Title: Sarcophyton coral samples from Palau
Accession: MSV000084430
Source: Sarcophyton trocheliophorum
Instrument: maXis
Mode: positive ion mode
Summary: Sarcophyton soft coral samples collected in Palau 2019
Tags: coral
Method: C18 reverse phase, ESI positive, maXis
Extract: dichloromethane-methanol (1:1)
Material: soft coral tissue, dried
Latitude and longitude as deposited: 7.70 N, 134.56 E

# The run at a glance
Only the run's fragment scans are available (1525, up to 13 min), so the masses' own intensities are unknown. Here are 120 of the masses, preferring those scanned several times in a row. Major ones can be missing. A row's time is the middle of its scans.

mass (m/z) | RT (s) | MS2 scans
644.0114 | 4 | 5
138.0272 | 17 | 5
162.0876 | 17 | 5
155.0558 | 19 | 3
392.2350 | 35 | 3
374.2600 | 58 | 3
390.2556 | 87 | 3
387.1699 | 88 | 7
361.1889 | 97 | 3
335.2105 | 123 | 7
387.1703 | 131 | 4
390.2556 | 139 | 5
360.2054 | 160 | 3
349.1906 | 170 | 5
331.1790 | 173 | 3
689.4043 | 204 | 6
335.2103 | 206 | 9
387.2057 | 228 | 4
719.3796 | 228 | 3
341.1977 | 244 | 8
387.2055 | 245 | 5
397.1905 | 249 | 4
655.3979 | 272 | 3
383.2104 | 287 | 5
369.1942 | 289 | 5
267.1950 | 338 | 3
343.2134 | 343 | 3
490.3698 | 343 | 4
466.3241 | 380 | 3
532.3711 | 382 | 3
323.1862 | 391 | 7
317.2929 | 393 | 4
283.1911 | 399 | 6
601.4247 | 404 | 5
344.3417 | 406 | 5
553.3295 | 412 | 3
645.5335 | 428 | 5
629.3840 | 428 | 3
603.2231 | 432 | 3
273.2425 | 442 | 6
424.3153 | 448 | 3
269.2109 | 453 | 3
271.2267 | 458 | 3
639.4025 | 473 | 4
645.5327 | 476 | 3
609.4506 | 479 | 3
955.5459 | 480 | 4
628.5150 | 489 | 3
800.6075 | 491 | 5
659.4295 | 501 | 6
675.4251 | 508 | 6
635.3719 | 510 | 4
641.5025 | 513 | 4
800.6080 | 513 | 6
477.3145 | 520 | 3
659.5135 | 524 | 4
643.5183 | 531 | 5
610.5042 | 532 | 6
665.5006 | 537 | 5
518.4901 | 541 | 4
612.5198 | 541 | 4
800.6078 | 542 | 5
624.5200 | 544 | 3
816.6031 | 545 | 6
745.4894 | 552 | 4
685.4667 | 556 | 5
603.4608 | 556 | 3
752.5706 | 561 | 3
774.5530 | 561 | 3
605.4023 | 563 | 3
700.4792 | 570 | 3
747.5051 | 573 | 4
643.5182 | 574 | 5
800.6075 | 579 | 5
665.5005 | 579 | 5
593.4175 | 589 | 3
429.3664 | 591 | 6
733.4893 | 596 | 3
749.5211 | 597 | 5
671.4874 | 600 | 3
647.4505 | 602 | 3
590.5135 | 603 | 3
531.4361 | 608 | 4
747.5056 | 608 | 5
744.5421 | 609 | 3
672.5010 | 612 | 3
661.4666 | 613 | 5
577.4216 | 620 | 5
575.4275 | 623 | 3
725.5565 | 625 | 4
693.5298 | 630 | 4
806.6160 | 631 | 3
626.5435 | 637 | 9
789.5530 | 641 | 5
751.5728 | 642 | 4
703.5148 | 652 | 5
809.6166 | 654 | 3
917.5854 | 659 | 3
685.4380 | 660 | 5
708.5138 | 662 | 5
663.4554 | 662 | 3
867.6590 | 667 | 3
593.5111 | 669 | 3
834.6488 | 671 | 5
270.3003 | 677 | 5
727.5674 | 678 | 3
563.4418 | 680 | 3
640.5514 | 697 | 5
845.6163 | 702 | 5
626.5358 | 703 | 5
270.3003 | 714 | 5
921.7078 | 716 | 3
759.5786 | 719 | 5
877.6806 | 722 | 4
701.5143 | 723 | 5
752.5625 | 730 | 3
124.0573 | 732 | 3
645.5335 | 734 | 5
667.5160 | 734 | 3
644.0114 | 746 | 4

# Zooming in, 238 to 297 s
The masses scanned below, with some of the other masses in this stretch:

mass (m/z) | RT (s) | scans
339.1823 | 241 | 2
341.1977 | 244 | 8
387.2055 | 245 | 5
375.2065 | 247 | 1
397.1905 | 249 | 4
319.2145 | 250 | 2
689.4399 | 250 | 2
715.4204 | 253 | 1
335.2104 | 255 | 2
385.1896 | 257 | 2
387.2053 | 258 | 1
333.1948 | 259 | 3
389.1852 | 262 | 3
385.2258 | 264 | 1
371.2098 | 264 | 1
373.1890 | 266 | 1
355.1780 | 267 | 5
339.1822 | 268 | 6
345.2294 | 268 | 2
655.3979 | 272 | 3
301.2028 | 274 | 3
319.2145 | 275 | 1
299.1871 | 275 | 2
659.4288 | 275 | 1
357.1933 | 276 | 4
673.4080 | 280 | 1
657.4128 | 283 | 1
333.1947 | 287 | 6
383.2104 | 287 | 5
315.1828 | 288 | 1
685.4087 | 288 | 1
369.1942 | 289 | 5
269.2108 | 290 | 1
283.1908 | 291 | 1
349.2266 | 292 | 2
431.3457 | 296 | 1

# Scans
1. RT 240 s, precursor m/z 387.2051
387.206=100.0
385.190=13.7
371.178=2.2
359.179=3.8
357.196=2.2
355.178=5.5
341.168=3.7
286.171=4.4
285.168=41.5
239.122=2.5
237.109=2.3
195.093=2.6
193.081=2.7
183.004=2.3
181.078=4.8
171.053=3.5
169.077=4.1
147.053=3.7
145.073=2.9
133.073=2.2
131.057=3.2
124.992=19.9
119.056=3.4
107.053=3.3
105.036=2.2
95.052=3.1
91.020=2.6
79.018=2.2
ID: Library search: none. Formula: undetermined. Mass differences fit CH4O to 355.178. Fragments with one fitting formula: 169.077 C11H9N2+, 79.018 C5H3O+.

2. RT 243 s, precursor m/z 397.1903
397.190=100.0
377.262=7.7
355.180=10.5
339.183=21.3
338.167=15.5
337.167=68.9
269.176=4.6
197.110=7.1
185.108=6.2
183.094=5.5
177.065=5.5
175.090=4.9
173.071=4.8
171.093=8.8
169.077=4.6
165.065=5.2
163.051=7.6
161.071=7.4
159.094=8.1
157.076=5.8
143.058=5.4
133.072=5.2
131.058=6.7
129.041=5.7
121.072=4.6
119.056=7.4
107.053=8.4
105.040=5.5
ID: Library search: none. Formula: undetermined. Mass differences fit C2H2O to 355.180. Fragments with one fitting formula: 157.076 C10H9N2+.

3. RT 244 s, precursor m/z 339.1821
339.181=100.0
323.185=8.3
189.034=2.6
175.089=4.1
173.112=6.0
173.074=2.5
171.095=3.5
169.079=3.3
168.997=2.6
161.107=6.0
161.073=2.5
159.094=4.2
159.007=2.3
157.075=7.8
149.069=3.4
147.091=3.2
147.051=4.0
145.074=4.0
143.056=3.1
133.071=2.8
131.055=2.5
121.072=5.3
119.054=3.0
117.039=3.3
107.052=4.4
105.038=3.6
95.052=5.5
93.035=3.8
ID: Ion formula probably C19H23N4O2+. This scan alone may not settle the call.

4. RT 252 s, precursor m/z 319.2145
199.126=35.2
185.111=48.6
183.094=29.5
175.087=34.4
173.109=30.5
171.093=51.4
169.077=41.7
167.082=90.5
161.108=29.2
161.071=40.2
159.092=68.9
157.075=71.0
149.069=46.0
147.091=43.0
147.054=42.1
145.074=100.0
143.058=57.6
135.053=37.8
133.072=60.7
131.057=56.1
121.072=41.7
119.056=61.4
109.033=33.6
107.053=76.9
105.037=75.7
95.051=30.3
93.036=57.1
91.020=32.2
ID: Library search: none. Formula: undetermined. Fragments with one fitting formula: 161.108 C10H13N2+, 147.091 C9H11N2+.

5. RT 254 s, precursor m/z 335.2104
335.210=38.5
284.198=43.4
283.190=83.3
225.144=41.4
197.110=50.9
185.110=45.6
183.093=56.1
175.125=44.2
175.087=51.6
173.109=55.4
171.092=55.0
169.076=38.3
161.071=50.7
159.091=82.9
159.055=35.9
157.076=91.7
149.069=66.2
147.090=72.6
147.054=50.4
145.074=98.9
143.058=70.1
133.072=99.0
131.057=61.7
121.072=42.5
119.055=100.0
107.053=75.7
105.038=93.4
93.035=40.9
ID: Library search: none. Formula: undetermined. Fragments with one fitting formula: 171.092 C11H11N2+, 157.076 C10H9N2+.

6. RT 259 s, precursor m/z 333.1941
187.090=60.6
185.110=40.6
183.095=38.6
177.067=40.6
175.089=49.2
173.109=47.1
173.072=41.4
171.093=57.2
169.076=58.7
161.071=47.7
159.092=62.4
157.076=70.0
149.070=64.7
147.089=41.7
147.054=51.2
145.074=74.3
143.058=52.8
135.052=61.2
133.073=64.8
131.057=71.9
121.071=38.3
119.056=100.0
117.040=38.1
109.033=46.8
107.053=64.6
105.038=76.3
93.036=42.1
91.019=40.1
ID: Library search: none. Formula: undetermined. Fragments with one fitting formula: 169.076 C11H9N2+, 157.076 C10H9N2+.

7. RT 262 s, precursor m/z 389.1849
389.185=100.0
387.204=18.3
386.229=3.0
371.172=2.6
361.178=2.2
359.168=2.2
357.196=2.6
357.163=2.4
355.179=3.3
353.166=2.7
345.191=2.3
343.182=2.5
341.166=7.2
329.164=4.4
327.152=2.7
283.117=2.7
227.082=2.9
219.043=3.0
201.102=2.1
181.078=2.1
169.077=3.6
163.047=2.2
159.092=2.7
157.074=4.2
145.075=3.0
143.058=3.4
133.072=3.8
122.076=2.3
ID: Ion formula probably C24H25N2O3+. This scan alone may not settle the call.

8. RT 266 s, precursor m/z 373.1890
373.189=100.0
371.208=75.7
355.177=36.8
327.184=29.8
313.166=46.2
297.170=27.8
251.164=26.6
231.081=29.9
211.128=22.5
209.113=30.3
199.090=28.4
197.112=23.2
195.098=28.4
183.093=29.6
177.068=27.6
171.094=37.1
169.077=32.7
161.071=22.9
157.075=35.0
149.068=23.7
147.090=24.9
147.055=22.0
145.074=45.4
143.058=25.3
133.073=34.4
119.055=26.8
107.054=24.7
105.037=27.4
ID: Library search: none. Formula: undetermined. Mass differences fit CH2O2 to 327.184.

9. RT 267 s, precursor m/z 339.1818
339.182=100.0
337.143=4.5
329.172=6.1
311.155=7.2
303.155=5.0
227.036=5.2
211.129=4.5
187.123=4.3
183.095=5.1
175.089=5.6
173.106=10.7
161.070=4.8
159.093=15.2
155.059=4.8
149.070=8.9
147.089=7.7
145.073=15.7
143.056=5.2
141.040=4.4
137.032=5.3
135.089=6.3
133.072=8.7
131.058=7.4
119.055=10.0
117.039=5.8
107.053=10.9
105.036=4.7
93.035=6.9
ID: Ion formula probably C19H23N4O2+. This scan alone may not settle the call.

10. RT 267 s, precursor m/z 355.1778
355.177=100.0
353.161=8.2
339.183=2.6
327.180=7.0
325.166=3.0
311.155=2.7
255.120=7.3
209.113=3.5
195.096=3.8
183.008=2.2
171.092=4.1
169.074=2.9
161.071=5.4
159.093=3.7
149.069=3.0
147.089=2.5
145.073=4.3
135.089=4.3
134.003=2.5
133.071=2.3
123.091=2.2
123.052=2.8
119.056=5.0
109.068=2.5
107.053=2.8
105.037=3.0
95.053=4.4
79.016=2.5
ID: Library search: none. Formula: undetermined. Mass differences fit CH2O to 325.166. Fragments with one fitting formula: 171.092 C11H11N2+, 123.091 C7H11N2+.

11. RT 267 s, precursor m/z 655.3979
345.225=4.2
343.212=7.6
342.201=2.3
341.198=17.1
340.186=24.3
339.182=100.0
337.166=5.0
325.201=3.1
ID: Ion formula C40H56NaO6+; adduct and structure open.

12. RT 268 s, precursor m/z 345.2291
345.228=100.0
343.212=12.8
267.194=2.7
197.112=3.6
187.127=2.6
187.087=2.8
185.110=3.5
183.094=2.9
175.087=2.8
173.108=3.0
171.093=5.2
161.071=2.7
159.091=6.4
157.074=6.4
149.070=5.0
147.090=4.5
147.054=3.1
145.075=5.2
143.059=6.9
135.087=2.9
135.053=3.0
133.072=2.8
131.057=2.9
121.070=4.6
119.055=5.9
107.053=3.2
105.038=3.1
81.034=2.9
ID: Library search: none. Formula: undetermined. Fragments with one fitting formula: 173.108 C11H13N2+.

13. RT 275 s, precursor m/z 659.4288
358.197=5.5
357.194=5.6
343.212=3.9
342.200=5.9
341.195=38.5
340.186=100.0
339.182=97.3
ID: Ion formula probably C40H60NaO6+. This ion alone may not settle the call. Confidence 0.58.
Peak assignments:
- 341.195 = C16H30NaO6+

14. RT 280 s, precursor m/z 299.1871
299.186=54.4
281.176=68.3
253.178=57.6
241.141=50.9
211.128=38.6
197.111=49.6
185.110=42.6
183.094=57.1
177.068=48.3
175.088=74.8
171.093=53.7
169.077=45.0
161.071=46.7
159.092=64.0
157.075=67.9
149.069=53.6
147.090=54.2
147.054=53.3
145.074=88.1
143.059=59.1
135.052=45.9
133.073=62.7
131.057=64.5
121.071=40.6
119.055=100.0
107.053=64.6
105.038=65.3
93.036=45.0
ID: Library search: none. Formula: undetermined. Mass differences fit H2O to 281.176. Fragments with one fitting formula: 157.075 C10H9N2+.

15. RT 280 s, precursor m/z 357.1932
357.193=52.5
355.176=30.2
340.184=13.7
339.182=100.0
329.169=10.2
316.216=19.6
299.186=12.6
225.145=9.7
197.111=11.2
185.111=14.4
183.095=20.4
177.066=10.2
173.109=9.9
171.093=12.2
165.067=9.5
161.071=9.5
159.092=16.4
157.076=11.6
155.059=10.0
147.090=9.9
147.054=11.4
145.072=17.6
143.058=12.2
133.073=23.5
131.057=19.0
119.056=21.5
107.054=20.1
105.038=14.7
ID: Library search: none. Candidate ion formulas, none certain: C19H25N4O3+ 0.86. If right, neutral C19H24N4O3, [M+H]+. Assuming C19H25N4O3+: fragments: 339.182 C19H23N4O2+, 299.186 C17H23N4O+, 177.066 C9H9N2O2+, 161.071 C9H9N2O+, 157.076 C10H9N2+, 145.072 C4H9N4O2+. Mass differences fit H2O to 339.182.

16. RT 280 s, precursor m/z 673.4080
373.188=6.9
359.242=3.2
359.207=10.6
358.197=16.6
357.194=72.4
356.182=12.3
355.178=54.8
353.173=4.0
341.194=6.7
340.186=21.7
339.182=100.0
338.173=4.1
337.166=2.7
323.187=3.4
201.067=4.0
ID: Ion formula probably C40H58NaO7+. This ion alone may not settle the call.

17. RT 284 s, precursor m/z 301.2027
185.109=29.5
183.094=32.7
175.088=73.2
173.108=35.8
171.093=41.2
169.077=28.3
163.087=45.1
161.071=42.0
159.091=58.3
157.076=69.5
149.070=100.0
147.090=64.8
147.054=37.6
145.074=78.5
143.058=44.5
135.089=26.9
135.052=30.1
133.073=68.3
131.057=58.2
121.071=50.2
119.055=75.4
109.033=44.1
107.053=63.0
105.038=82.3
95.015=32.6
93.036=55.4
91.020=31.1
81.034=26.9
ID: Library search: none. Formula: undetermined. Fragments with one fitting formula: 157.076 C10H9N2+.

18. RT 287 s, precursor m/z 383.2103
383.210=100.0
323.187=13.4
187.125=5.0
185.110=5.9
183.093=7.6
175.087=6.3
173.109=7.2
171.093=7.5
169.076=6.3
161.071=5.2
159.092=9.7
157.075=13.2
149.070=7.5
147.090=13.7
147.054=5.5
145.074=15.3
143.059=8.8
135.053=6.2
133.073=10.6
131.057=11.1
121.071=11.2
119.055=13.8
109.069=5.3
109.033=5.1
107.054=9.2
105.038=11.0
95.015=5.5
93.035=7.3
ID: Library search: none. Formula: undetermined.

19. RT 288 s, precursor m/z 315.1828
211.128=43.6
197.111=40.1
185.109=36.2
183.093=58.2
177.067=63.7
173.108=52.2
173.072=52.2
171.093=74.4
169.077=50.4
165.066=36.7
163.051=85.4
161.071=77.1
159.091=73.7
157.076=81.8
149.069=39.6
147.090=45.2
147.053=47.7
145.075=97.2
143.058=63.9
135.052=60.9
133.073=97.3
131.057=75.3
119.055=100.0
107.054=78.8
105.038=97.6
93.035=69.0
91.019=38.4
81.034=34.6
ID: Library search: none. Formula: undetermined. Fragments with one fitting formula: 157.076 C10H9N2+, 81.034 C5H5O+.

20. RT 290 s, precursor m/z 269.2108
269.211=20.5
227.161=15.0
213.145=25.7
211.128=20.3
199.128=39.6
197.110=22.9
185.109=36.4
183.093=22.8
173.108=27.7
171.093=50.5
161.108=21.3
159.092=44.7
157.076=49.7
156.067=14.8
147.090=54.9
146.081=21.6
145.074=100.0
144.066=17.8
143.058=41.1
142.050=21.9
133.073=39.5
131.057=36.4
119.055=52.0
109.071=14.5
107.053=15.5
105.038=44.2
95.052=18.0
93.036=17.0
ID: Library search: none. Formula: undetermined.

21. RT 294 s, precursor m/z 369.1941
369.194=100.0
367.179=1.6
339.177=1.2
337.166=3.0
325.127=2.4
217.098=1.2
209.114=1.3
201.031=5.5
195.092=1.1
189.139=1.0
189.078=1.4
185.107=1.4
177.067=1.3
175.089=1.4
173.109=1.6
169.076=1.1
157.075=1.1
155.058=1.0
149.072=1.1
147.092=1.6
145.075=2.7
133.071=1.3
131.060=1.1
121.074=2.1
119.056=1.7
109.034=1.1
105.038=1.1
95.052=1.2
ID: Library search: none. Formula: undetermined. Fragments with one fitting formula: 147.092 C9H11N2+, 131.060 C8H7N2+.

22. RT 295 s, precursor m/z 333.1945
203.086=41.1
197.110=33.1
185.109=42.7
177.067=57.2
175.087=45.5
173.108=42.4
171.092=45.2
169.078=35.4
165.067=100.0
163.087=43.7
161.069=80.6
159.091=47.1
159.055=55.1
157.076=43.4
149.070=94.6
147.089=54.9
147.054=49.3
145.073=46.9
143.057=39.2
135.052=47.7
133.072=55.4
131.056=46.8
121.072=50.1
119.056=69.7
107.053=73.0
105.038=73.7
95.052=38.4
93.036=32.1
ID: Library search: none. Formula: undetermined. Fragments with one fitting formula: 173.108 C11H13N2+, 171.092 C11H11N2+, 157.076 C10H9N2+.

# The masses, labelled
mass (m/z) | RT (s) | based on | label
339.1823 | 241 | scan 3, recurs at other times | tentatively C19H23N4O2+ (perhaps background, or a peak's tail)
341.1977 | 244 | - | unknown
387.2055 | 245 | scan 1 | unknown
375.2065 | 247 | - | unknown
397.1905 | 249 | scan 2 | unknown
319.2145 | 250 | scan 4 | unknown
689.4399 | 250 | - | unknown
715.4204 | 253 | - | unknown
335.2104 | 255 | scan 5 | unknown
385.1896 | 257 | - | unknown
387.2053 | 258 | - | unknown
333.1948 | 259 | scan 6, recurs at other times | unknown (perhaps background, or a peak's tail)
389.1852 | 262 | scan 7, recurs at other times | tentatively C24H25N2O3+ (perhaps background, or a peak's tail)
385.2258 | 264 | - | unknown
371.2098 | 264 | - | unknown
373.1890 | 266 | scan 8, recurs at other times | unknown (perhaps background, or a peak's tail)
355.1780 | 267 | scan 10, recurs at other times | unknown (perhaps background, or a peak's tail)
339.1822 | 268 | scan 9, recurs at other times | tentatively C19H23N4O2+ (perhaps background, or a peak's tail)
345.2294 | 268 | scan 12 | unknown
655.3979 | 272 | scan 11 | probably C40H56NaO6+
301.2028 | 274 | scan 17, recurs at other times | unknown (perhaps background, or a peak's tail)
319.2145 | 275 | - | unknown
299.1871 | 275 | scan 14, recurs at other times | unknown (perhaps background, or a peak's tail)
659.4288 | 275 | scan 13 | tentatively C40H60NaO6+
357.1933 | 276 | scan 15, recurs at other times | unknown (perhaps background, or a peak's tail)
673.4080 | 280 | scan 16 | tentatively C40H58NaO7+
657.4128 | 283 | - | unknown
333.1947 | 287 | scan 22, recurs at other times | unknown (perhaps background, or a peak's tail)
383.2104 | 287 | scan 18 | unknown
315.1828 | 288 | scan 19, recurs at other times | unknown (perhaps background, or a peak's tail)
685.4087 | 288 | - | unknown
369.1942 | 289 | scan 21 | unknown
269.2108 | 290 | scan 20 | unknown
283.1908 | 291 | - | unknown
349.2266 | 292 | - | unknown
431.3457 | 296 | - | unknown